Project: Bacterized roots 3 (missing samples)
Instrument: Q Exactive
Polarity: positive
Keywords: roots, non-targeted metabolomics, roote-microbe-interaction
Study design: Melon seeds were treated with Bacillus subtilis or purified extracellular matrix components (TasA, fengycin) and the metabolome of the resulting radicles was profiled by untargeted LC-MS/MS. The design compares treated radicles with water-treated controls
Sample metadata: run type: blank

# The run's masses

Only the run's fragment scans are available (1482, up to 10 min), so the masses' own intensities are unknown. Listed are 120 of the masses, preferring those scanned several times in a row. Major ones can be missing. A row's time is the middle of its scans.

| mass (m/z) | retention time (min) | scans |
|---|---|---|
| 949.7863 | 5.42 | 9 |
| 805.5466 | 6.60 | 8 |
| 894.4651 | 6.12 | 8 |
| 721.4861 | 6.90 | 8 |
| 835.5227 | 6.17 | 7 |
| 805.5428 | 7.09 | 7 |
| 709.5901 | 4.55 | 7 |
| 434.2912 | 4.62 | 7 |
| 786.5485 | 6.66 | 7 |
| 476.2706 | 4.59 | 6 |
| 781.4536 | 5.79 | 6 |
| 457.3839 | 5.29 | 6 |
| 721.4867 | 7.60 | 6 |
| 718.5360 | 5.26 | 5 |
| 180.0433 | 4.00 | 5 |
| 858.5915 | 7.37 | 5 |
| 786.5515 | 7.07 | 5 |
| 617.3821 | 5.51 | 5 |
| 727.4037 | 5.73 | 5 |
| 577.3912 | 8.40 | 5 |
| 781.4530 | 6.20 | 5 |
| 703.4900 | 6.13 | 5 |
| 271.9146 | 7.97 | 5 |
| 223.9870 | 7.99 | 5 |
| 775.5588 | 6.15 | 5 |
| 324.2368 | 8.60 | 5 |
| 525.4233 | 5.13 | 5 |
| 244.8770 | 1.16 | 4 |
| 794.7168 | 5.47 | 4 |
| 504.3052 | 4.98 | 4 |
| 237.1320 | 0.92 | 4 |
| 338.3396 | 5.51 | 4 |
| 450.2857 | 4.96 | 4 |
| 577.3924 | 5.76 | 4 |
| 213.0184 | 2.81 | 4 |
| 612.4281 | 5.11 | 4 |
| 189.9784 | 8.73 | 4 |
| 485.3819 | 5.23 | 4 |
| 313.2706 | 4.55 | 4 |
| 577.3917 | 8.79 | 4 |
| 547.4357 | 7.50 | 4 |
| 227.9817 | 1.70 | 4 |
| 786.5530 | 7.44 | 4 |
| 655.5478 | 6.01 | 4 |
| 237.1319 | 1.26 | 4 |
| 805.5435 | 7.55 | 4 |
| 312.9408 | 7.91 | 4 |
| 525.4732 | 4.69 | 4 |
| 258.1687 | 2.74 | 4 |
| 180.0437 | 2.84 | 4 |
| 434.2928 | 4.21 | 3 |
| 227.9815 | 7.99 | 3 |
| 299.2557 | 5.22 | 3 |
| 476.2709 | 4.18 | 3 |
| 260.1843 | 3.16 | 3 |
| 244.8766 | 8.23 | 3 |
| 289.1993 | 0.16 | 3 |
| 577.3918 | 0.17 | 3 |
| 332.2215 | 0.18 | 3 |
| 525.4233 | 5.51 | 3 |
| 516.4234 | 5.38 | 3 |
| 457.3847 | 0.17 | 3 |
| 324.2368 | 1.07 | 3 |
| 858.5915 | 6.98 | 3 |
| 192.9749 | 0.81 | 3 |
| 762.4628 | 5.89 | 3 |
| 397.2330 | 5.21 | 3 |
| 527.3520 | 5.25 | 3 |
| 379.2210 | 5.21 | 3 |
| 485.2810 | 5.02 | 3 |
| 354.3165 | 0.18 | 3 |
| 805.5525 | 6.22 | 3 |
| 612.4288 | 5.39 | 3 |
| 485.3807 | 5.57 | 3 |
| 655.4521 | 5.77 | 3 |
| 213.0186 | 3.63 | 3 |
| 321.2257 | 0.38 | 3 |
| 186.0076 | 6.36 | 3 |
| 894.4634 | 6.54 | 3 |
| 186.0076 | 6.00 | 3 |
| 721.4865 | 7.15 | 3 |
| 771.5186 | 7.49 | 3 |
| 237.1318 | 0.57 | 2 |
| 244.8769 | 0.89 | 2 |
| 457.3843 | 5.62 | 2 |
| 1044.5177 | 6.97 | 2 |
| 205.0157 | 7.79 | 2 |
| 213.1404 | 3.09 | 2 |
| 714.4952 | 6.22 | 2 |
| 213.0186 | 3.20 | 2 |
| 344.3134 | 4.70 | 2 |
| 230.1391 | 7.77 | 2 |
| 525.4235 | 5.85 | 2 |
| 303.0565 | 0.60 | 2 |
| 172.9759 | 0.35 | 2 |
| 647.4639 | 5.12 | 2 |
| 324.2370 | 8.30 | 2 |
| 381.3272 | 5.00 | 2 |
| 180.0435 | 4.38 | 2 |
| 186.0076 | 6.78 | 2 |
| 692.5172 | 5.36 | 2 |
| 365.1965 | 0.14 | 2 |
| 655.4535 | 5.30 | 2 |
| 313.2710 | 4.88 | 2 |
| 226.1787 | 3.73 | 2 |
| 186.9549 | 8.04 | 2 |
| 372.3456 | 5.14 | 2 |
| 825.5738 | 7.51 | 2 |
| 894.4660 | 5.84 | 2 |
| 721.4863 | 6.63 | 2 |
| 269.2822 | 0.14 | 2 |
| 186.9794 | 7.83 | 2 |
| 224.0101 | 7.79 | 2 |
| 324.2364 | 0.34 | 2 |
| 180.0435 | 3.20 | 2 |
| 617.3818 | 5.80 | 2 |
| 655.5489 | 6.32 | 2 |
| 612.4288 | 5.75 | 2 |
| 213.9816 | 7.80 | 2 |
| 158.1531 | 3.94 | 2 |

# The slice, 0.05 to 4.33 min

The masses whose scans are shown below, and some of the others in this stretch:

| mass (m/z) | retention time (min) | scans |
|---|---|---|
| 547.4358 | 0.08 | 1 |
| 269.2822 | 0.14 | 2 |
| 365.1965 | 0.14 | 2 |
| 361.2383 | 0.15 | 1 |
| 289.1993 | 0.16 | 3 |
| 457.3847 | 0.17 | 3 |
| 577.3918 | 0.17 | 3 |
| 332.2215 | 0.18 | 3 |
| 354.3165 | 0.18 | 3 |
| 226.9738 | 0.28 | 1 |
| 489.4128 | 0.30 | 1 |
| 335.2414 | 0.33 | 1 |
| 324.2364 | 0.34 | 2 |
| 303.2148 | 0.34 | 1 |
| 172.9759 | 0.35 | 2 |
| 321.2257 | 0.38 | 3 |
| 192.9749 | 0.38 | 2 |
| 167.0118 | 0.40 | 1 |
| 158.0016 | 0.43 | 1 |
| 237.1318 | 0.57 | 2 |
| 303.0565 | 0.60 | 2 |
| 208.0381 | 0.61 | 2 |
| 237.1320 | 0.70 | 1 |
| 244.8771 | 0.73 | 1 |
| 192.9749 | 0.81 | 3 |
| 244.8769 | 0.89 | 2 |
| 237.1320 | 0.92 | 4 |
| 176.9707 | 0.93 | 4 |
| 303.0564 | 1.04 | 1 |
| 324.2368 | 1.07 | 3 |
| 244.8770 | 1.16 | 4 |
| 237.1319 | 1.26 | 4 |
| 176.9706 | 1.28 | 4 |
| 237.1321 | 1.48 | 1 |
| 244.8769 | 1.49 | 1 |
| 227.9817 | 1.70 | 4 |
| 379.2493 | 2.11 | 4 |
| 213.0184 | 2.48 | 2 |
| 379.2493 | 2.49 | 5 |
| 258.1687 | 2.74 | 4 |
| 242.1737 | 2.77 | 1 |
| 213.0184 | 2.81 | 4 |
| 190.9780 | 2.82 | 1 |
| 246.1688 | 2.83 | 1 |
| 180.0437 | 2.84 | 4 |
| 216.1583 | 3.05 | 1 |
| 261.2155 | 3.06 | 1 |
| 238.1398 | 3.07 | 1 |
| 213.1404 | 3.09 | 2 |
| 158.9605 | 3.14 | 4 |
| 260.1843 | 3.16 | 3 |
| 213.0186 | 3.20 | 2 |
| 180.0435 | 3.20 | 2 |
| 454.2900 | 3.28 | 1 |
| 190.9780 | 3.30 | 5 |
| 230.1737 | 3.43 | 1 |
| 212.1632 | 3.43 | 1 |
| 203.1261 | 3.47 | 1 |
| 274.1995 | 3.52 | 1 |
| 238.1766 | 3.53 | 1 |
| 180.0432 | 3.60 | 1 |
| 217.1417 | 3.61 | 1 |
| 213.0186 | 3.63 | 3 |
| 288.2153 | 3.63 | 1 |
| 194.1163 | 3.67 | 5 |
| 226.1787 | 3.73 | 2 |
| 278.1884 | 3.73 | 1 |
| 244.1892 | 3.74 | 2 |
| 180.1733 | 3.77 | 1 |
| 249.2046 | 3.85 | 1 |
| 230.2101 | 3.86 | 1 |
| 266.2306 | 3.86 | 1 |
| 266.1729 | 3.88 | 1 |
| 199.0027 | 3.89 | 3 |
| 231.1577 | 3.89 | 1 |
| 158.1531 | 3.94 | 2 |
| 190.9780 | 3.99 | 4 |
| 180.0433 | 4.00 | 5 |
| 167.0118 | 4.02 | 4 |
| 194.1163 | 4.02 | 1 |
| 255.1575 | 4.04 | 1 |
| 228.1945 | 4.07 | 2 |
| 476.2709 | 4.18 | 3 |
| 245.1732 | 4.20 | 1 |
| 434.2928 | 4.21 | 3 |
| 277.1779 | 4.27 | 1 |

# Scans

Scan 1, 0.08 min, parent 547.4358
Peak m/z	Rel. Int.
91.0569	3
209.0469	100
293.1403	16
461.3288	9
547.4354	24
Tentative formulas, best first: C31H63O5S+ 0.27. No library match.

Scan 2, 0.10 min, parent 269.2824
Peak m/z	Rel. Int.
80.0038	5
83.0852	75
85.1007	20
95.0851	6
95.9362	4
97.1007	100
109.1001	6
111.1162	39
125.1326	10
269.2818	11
Tentatively the lipid FOH 18:1 (C18H36O, [M+H]+).
Peaks:
83.0852: C6H11+ loss of C12H26O
85.1007: C6H13+ loss of C12H24O
95.0851: C7H11+
97.1007: C7H13+ loss of C11H24O
109.1001: C8H13+
111.1162: C8H15+ loss of C10H22O
125.1326: C9H17+ loss of C9H20O
269.2818: C18H37O+ precursor

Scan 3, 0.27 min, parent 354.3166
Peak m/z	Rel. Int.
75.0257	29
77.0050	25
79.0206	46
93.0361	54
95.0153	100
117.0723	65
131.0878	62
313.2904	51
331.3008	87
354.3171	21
No confident formula. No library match.

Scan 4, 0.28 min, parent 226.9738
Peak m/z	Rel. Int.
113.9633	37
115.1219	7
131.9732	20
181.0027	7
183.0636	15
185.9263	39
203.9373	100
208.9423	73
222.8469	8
Reads as inorganic or metal-containing ion.

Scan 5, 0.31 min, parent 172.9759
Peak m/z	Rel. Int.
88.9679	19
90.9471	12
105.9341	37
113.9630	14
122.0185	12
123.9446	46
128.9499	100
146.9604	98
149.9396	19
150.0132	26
Reads as inorganic or metal-containing ion.

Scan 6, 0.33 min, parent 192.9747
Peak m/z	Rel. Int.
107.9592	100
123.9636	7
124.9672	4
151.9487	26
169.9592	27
Reads as inorganic or metal-containing ion.

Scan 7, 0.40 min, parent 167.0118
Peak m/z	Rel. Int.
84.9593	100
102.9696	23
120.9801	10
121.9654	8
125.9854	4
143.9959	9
Reads as inorganic or metal-containing ion.

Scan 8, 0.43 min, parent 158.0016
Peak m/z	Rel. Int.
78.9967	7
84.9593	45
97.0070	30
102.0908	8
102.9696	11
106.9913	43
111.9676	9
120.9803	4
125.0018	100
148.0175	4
Likely calcium adduct ion: CaC6H4N3+.

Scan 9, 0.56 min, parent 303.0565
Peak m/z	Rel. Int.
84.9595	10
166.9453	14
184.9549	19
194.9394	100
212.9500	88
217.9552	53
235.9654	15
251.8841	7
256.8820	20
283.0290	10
Reads as inorganic or metal-containing ion.

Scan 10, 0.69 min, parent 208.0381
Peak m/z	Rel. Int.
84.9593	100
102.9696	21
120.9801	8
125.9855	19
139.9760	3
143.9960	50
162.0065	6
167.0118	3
Likely calcium adduct ion: CaC7H10N3O2+.

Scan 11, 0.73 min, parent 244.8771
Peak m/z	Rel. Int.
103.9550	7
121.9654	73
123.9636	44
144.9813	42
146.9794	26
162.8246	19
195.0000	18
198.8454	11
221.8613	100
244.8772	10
Reads as inorganic or metal-containing ion.

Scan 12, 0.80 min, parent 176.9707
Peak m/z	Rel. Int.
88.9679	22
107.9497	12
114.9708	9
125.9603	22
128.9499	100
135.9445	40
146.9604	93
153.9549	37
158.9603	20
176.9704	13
Reads as inorganic or metal-containing ion.

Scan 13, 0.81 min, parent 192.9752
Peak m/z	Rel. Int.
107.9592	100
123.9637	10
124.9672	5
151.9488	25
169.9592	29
Likely calcium adduct ion: CaC3H4N3O3Na+.

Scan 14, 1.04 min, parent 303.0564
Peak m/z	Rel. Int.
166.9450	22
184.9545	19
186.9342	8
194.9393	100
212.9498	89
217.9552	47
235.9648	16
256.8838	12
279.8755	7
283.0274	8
Reads as inorganic or metal-containing ion.

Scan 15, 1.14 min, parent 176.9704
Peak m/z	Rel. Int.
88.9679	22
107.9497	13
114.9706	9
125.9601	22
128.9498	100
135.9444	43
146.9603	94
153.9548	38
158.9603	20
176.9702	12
Reads as inorganic or metal-containing ion.

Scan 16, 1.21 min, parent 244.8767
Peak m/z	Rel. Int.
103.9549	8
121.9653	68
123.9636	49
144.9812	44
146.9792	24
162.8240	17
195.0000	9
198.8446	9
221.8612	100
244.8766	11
Reads as inorganic or metal-containing ion.

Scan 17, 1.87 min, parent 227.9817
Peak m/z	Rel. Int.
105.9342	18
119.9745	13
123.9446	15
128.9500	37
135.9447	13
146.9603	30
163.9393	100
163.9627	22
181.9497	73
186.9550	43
Reads as inorganic or metal-containing ion.

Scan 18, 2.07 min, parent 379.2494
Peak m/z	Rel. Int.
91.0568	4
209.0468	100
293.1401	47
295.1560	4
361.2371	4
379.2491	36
Tentative formulas, best first: C19H39O5S+ 0.84. If right, neutral C19H38O5S, [M+H]+. Assuming C19H39O5S+: fragments: 361.2371 C19H37O4S+, 295.1560 C13H27O5S+, 293.1401 C13H25O5S+, 209.0468 C7H13O5S+. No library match.

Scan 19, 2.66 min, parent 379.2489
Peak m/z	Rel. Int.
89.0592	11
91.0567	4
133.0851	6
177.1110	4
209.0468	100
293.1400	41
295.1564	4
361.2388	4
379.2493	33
Tentative formulas, best first: C19H39O5S+ 0.88; C22H36ClN2O+ 0.12. If right, neutral C19H38O5S, [M+H]+. Assuming C19H39O5S+: fragments: 293.1400 C13H25O5S+, 209.0468 C7H13O5S+. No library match.

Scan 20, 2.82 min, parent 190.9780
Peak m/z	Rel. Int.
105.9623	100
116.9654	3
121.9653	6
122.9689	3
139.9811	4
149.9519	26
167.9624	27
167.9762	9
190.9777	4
Reads as inorganic or metal-containing ion.

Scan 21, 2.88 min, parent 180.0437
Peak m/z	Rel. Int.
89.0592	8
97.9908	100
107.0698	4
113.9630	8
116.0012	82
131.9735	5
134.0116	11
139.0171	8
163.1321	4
Likely calcium adduct ion: CaC6H10N3O+.

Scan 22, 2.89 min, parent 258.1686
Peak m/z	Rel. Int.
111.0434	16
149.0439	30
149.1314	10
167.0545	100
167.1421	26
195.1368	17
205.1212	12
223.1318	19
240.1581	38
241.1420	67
Best ion formula, uncertain: C13H24NO4+. This spectrum alone may not be enough to confirm it.
Peaks:
111.0434: C6H7O2+ loss of C7H17NO2
149.1314: C11H17+ loss of C2H7NO4
167.1421: C11H19O+ loss of C2H5NO3
195.1368: C12H19O2+ loss of CH5NO2
205.1212: C13H17O2+ loss of 2 H2O + NH3
223.1318: C13H19O3+ loss of H2O + NH3
240.1581: C13H22NO3+ loss of H2O
241.1420: C13H21O4+ loss of NH3

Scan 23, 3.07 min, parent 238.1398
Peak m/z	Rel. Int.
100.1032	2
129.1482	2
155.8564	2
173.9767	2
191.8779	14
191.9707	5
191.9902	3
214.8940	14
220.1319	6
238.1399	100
Composition C11H21NNaO3+; not identified further. This ion alone may not settle the call.

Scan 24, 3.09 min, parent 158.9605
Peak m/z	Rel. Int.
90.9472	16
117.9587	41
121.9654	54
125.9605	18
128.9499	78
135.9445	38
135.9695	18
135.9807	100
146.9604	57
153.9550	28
Reads as inorganic or metal-containing ion.

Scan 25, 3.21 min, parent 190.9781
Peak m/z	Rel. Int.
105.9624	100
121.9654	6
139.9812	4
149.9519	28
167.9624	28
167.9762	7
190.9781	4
Reads as inorganic or metal-containing ion.

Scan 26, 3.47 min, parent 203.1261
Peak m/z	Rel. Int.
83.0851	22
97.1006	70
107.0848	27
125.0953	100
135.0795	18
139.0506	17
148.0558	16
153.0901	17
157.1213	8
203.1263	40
Tentatively COC(=O)CCCCCCCC(=O)O (C10H18O4, [M+H]+).
Candidates for C10H18O4 [M+H]+, with the chance of each:
COC(=O)CCCCCCCC(=O)O, p=0.64
Sebacic acid, O=C(O)CCCCCCCCC(=O)O, p=0.09
something else, p=0.27
Peaks:
83.0851: C6H11+ loss of C4H8O4
97.1006: C7H13+ loss of C3H6O4
107.0848: C8H11+
125.0953: C8H13O+ loss of C2H6O3
135.0795: C9H11O+
153.0901: C9H13O2+
157.1213: C9H17O2+ loss of CH2O2
203.1263: C10H19O4+ precursor

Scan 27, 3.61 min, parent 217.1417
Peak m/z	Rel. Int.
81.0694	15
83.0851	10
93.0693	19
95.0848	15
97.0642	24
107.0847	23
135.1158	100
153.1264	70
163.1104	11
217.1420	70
[M+H]+ of C11H20O4, probably Undecanedioic acid, O=C(O)CCCCCCCCCC(=O)O.
Candidates for C11H20O4 [M+H]+, with the chance of each:
Undecanedioic acid, O=C(O)CCCCCCCCCC(=O)O, p=0.83
something else, p=0.17
Peaks:
81.0694: C6H9+ loss of C5H12O4
83.0851: C6H11+ loss of C5H10O4
93.0693: C7H9+
95.0848: C7H11+ loss of C4H10O4
97.0642: C6H9O+ loss of C5H12O3
107.0847: C8H11+
135.1158: C10H15+
153.1264: C10H17O+ loss of CH2O2 + H2O
163.1104: C11H15O+ loss of 3 H2O
217.1420: C11H21O4+ precursor

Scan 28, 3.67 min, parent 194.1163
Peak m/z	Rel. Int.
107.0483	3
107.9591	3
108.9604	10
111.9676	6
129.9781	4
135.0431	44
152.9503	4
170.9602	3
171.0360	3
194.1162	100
Composition C11H16NO2+; not identified further.
Candidates for C11H16NO2 [M]+, with the chance of each:
(4-carboxyphenyl)methyl-trimethylazanium, C[N+](C)(C)Cc1ccc(C(=O)O)cc1, p=0.40
something else, p=0.60
Peaks:
107.0483: C7H7O+ loss of C4H9NO
135.0431: C8H7O2+ loss of C3H9N
194.1162: C11H16NO2+ precursor

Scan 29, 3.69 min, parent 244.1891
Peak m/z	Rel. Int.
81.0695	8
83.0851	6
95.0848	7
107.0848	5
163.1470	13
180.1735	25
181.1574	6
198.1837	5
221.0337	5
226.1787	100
Ion C13H26NO3+, likely [M+H]+ of C13H25NO3; structure open. Class: Fatty Acyls.
Candidates for C13H25NO3 [M+H]+, with the chance of each:
13-amino-13-oxotridecanoic acid, NC(=O)CCCCCCCCCCCC(=O)O (in silico), p=0.21
something else, p=0.79
Peaks:
81.0695: C6H9+ loss of C7H17NO3
83.0851: C6H11+ loss of C7H15NO3
95.0848: C7H11+ loss of C6H15NO3
107.0848: C8H11+
163.1470: C12H19+
180.1735: C12H22N+ loss of CH2O2 + H2O
181.1574: C12H21O+ loss of CH5NO2
198.1837: C12H24NO+ loss of CH2O2
226.1787: C13H24NO2+ loss of H2O

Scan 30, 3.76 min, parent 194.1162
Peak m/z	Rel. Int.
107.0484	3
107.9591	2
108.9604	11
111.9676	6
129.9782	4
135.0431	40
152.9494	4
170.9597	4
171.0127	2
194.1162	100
Composition C11H16NO2+; not identified further.
Candidates for C11H16NO2 [M]+, with the chance of each:
(4-carboxyphenyl)methyl-trimethylazanium, C[N+](C)(C)Cc1ccc(C(=O)O)cc1, p=0.40
something else, p=0.60
Peaks:
107.0484: C7H7O+ loss of C4H9NO
135.0431: C8H7O2+ loss of C3H9N
194.1162: C11H16NO2+ precursor

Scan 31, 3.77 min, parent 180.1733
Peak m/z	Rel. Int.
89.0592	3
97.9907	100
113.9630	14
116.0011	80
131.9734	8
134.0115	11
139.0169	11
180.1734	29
Composition C12H22N+; not identified further. Possibly formed in the source. Much of the strong signal is not assigned to this ion.

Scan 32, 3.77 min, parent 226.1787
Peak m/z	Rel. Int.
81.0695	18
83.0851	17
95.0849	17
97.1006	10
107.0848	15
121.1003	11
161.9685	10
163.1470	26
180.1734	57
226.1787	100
Appears at about the same time as scan 29, and the two masses fit one molecule, C13H25NO3, as [M+H]+ there and [M+H-H2O]+ here. So this ion is probably C13H24NO2+.
Peaks:
81.0695: C6H9+ loss of C7H15NO2
83.0851: C6H11+ loss of C7H13NO2
95.0849: C7H11+ loss of C6H13NO2
97.1006: C7H13+ loss of C6H11NO2
107.0848: C8H11+ loss of C5H13NO2
121.1003: C9H13+ loss of C4H11NO2
163.1470: C12H19+ loss of CH5NO2
180.1734: C12H22N+ loss of CH2O2
226.1787: C13H24NO2+ precursor

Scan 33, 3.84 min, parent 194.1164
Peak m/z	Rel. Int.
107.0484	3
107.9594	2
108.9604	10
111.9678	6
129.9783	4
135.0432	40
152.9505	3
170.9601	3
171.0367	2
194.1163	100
Composition C11H16NO2+; not identified further.
Candidates for C11H16NO2 [M]+, with the chance of each:
(4-carboxyphenyl)methyl-trimethylazanium, C[N+](C)(C)Cc1ccc(C(=O)O)cc1, p=0.40
something else, p=0.60
Peaks:
107.0484: C7H7O+ loss of C4H9NO
135.0432: C8H7O2+ loss of C3H9N
194.1163: C11H16NO2+ precursor

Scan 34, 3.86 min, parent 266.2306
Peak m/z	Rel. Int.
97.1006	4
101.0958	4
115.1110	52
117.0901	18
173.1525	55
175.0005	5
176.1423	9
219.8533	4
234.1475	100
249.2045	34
Best ion formula, uncertain: C13H32NO4+. This ion alone may not settle the call.
Peaks:
97.1006: C7H13+
101.0958: C6H13O+
115.1110: C7H15O+
117.0901: C6H13O2+
173.1525: C10H21O2+
249.2045: C13H29O4+ loss of NH3

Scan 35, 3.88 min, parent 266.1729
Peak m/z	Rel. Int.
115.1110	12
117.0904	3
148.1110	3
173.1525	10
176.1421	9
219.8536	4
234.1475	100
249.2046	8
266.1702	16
Ion C15H24NO3+, likely [M+H]+ of C15H23NO3; structure open.
Candidates for C15H23NO3 [M+H]+, with the chance of each:
CCc1cccc(C)c1N(C(=O)CO)C(C)COC, p=0.38
something else, p=0.62
Peaks:
115.1110: C7H15O+ loss of C8H9NO2
173.1525: C10H21O2+ loss of C5H3NO
176.1421: C12H18N+ loss of C3H6O3
234.1475: C14H20NO2+ loss of CH4O
266.1702: C15H24NO3+ precursor

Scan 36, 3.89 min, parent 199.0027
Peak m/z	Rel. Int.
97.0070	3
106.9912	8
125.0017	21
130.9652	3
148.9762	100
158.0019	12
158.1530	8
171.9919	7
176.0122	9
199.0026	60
Mass differences fit C2H2O3 to 125.0017. No confident formula. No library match.

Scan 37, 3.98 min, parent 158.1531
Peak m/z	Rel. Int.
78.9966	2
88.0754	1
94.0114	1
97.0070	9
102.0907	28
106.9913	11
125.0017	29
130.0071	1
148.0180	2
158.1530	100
Ion C9H20NO+, likely [M+H]+ of C9H19NO; structure open.

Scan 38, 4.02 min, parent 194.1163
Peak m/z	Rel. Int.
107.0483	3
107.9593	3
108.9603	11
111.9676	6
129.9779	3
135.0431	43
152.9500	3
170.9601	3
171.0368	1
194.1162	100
Composition C11H16NO2+; not identified further.
Candidates for C11H16NO2 [M]+, with the chance of each:
(4-carboxyphenyl)methyl-trimethylazanium, C[N+](C)(C)Cc1ccc(C(=O)O)cc1, p=0.41
something else, p=0.59
Peaks:
107.0483: C7H7O+ loss of C4H9NO
135.0431: C8H7O2+ loss of C3H9N
194.1162: C11H16NO2+ precursor

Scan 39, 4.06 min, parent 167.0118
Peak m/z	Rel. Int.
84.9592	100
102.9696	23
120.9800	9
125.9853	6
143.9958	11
Reads as inorganic or metal-containing ion.

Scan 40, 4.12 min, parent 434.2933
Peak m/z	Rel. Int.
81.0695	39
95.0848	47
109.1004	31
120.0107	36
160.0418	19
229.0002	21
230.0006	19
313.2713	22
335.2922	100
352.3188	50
Ion C22H44NO5S+, likely [M+H]+ of C22H43NO5S; structure open.
Candidates for C22H43NO5S [M+H]+, with the chance of each:
CCCCCCCCCCCCCCCC(=O)NC(CSCC(O)CO)C(=O)O, p=0.14
CCCCCCCCCCCCCCCC(=O)OCC(O)CSCC(N)C(=O)O (in silico), p=0.12
something else, p=0.74
Peaks:
81.0695: C6H9+
95.0848: C7H11+
109.1004: C8H13+
120.0107: C3H6NO2S+
160.0418: C6H10NO2S+
313.2713: C19H37O3+ loss of C3H7NO2S
335.2922: C22H39O2+
352.3188: C22H42NO2+ loss of H2O3S

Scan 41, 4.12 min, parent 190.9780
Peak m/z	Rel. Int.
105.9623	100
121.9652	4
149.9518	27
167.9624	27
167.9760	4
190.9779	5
Reads as inorganic or metal-containing ion.

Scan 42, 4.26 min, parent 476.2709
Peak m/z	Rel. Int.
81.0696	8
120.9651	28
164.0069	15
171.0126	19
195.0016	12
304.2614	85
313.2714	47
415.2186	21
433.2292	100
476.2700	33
[M+Na]+ of C21H44NO7P. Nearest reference: LPE 16:0; the fit is partial. Belongs to lysophosphatidylethanolamine.
Peaks:
164.0069: C2H8NNaO4P+
195.0016: C3H9NaO6P+
313.2714: C19H37O3+ loss of C2H7NNaO4P
415.2186: C19H37NaO6P+ loss of C2H7NO
433.2292: C19H39NaO7P+ loss of C2H5N
476.2700: C21H44NNaO7P+ precursor

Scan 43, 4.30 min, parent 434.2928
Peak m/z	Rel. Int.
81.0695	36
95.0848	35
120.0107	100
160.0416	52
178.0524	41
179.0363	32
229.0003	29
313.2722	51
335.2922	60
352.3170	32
Ion C22H44NO5S+, likely [M+H]+ of C22H43NO5S; structure open. Class: Carboxylic acids and derivatives.
Candidates for C22H43NO5S [M+H]+, with the chance of each:
CCCCCCCCCCCCCCCC(=O)NC(CSCC(O)CO)C(=O)O, p=0.14
CCCCCCCCCCCCCCCC(=O)OCC(O)CSCC(N)C(=O)O (in silico), p=0.12
something else, p=0.74
Peaks:
81.0695: C6H9+
95.0848: C7H11+
120.0107: C3H6NO2S+
160.0416: C6H10NO2S+
178.0524: C6H12NO3S+
179.0363: C6H11O4S+
313.2722: C19H37O3+ loss of C3H7NO2S
335.2922: C22H39O2+

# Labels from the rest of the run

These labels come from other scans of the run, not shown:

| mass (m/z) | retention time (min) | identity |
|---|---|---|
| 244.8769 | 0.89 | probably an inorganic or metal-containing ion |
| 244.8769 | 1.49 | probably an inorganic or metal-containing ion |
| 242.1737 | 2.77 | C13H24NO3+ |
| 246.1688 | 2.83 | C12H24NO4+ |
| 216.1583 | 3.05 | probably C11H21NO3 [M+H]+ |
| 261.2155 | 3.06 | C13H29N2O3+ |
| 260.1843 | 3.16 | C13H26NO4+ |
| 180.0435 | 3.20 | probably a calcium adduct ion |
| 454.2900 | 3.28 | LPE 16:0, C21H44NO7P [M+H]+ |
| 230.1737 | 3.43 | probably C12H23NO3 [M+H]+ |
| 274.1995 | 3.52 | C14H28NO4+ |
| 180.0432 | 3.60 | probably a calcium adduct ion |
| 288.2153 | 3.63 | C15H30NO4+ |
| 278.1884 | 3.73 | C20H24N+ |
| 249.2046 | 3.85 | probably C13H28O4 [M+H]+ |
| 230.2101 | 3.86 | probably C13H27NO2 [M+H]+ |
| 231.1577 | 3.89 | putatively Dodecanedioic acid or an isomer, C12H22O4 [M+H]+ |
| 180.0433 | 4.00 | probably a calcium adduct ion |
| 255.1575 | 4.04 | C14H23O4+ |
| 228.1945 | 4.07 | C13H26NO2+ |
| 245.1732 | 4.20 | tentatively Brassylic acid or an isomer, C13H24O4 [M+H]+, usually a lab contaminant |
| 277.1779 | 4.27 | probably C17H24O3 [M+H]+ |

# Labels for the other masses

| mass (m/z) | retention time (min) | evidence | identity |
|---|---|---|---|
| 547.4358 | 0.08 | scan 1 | unknown |
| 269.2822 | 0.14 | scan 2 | tentatively FOH 18:1, C18H36O [M+H]+ |
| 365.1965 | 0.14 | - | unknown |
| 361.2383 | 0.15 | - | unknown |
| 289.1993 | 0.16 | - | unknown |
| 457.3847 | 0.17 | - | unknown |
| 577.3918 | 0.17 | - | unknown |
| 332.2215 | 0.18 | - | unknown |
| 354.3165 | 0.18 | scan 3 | unknown |
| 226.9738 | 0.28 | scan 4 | probably an inorganic or metal-containing ion |
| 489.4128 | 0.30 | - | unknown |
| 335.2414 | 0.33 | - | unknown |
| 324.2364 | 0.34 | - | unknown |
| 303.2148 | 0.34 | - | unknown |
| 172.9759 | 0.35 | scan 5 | probably an inorganic or metal-containing ion |
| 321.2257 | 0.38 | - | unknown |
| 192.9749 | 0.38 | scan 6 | probably an inorganic or metal-containing ion |
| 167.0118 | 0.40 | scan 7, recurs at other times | probably an inorganic or metal-containing ion (perhaps background, or a peak's tail) |
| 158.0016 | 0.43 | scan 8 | probably a calcium adduct ion |
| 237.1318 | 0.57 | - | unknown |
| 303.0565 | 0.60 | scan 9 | probably an inorganic or metal-containing ion |
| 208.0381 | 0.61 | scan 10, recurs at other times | probably a calcium adduct ion (perhaps background, or a peak's tail) |
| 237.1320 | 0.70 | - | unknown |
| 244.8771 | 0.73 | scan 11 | probably an inorganic or metal-containing ion |
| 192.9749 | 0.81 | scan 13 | probably a calcium adduct ion |
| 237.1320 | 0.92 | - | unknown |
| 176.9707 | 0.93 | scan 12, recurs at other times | probably an inorganic or metal-containing ion (perhaps background, or a peak's tail) |
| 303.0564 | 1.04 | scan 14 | probably an inorganic or metal-containing ion |
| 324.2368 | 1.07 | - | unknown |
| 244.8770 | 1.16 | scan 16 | probably an inorganic or metal-containing ion |
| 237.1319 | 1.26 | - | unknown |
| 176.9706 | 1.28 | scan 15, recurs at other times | probably an inorganic or metal-containing ion (perhaps background, or a peak's tail) |
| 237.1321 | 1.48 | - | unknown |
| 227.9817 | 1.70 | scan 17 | probably an inorganic or metal-containing ion |
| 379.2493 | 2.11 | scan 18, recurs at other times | unknown (perhaps background, or a peak's tail) |
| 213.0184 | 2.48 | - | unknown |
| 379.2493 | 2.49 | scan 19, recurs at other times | unknown (perhaps background, or a peak's tail) |
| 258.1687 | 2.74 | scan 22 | tentatively C13H24NO4+ |
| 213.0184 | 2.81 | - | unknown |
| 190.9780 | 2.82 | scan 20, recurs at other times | probably an inorganic or metal-containing ion (perhaps background, or a peak's tail) |
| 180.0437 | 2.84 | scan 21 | probably a calcium adduct ion |
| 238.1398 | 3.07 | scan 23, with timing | probably [M+Na]+ of the molecule that gives 216.1583 (C11H21NO3) |
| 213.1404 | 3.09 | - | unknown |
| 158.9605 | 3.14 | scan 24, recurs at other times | probably an inorganic or metal-containing ion (perhaps background, or a peak's tail) |
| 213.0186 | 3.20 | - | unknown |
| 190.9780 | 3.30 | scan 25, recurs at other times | probably an inorganic or metal-containing ion (perhaps background, or a peak's tail) |
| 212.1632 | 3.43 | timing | probably [M+H-H2O]+ of the molecule that gives 230.1737 (C12H23NO3) |
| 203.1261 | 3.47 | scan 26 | tentatively COC(=O)CCCCCCCC(=O)O, C10H18O4 [M+H]+ |
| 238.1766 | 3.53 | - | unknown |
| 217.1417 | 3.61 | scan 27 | likely Undecanedioic acid, C11H20O4 [M+H]+ |
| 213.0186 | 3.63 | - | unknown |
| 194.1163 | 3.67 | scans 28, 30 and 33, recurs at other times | C11H16NO2+ (perhaps background, or a peak's tail) |
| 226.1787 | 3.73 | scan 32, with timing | probably [M+H-H2O]+ of the molecule that gives 244.1892 (C13H25NO3) |
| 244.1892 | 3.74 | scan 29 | probably C13H25NO3 [M+H]+ |
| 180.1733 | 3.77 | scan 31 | probably C12H22N+ (the spectrum may be mixed) |
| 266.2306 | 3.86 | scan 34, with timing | probably [M+NH4]+ of the molecule that gives 249.2046 (C13H28O4) |
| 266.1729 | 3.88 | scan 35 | probably C15H23NO3 [M+H]+ |
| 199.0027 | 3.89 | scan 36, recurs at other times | unknown (perhaps background, or a peak's tail) |
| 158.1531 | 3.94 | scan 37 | probably C9H19NO [M+H]+ |
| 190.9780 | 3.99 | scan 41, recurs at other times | probably an inorganic or metal-containing ion (perhaps background, or a peak's tail) |
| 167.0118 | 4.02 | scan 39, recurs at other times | probably an inorganic or metal-containing ion (perhaps background, or a peak's tail) |
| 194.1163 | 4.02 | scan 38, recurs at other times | C11H16NO2+ (perhaps background, or a peak's tail) |
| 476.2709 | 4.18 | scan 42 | tentatively LPE 16:0 or an isomer, C21H44NO7P [M+Na]+ |
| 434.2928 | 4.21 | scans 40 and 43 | probably C22H43NO5S [M+H]+ |

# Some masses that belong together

- At 3.05 min, 2 masses probably come from one molecule, C11H21NO3: 216.1583 [M+H]+ and 238.1398 [M+Na]+.
- At 3.43 min, 2 masses probably come from one molecule, C12H23NO3: 230.1737 [M+H]+ and 212.1632 [M+H-H2O]+.
- At 3.74 min, 2 masses probably come from one molecule, C13H25NO3: 244.1892 [M+H]+ and 226.1787 [M+H-H2O]+.
- At 3.85 min, 2 masses probably come from one molecule, C13H28O4: 249.2046 [M+H]+ and 266.2306 [M+NH4]+.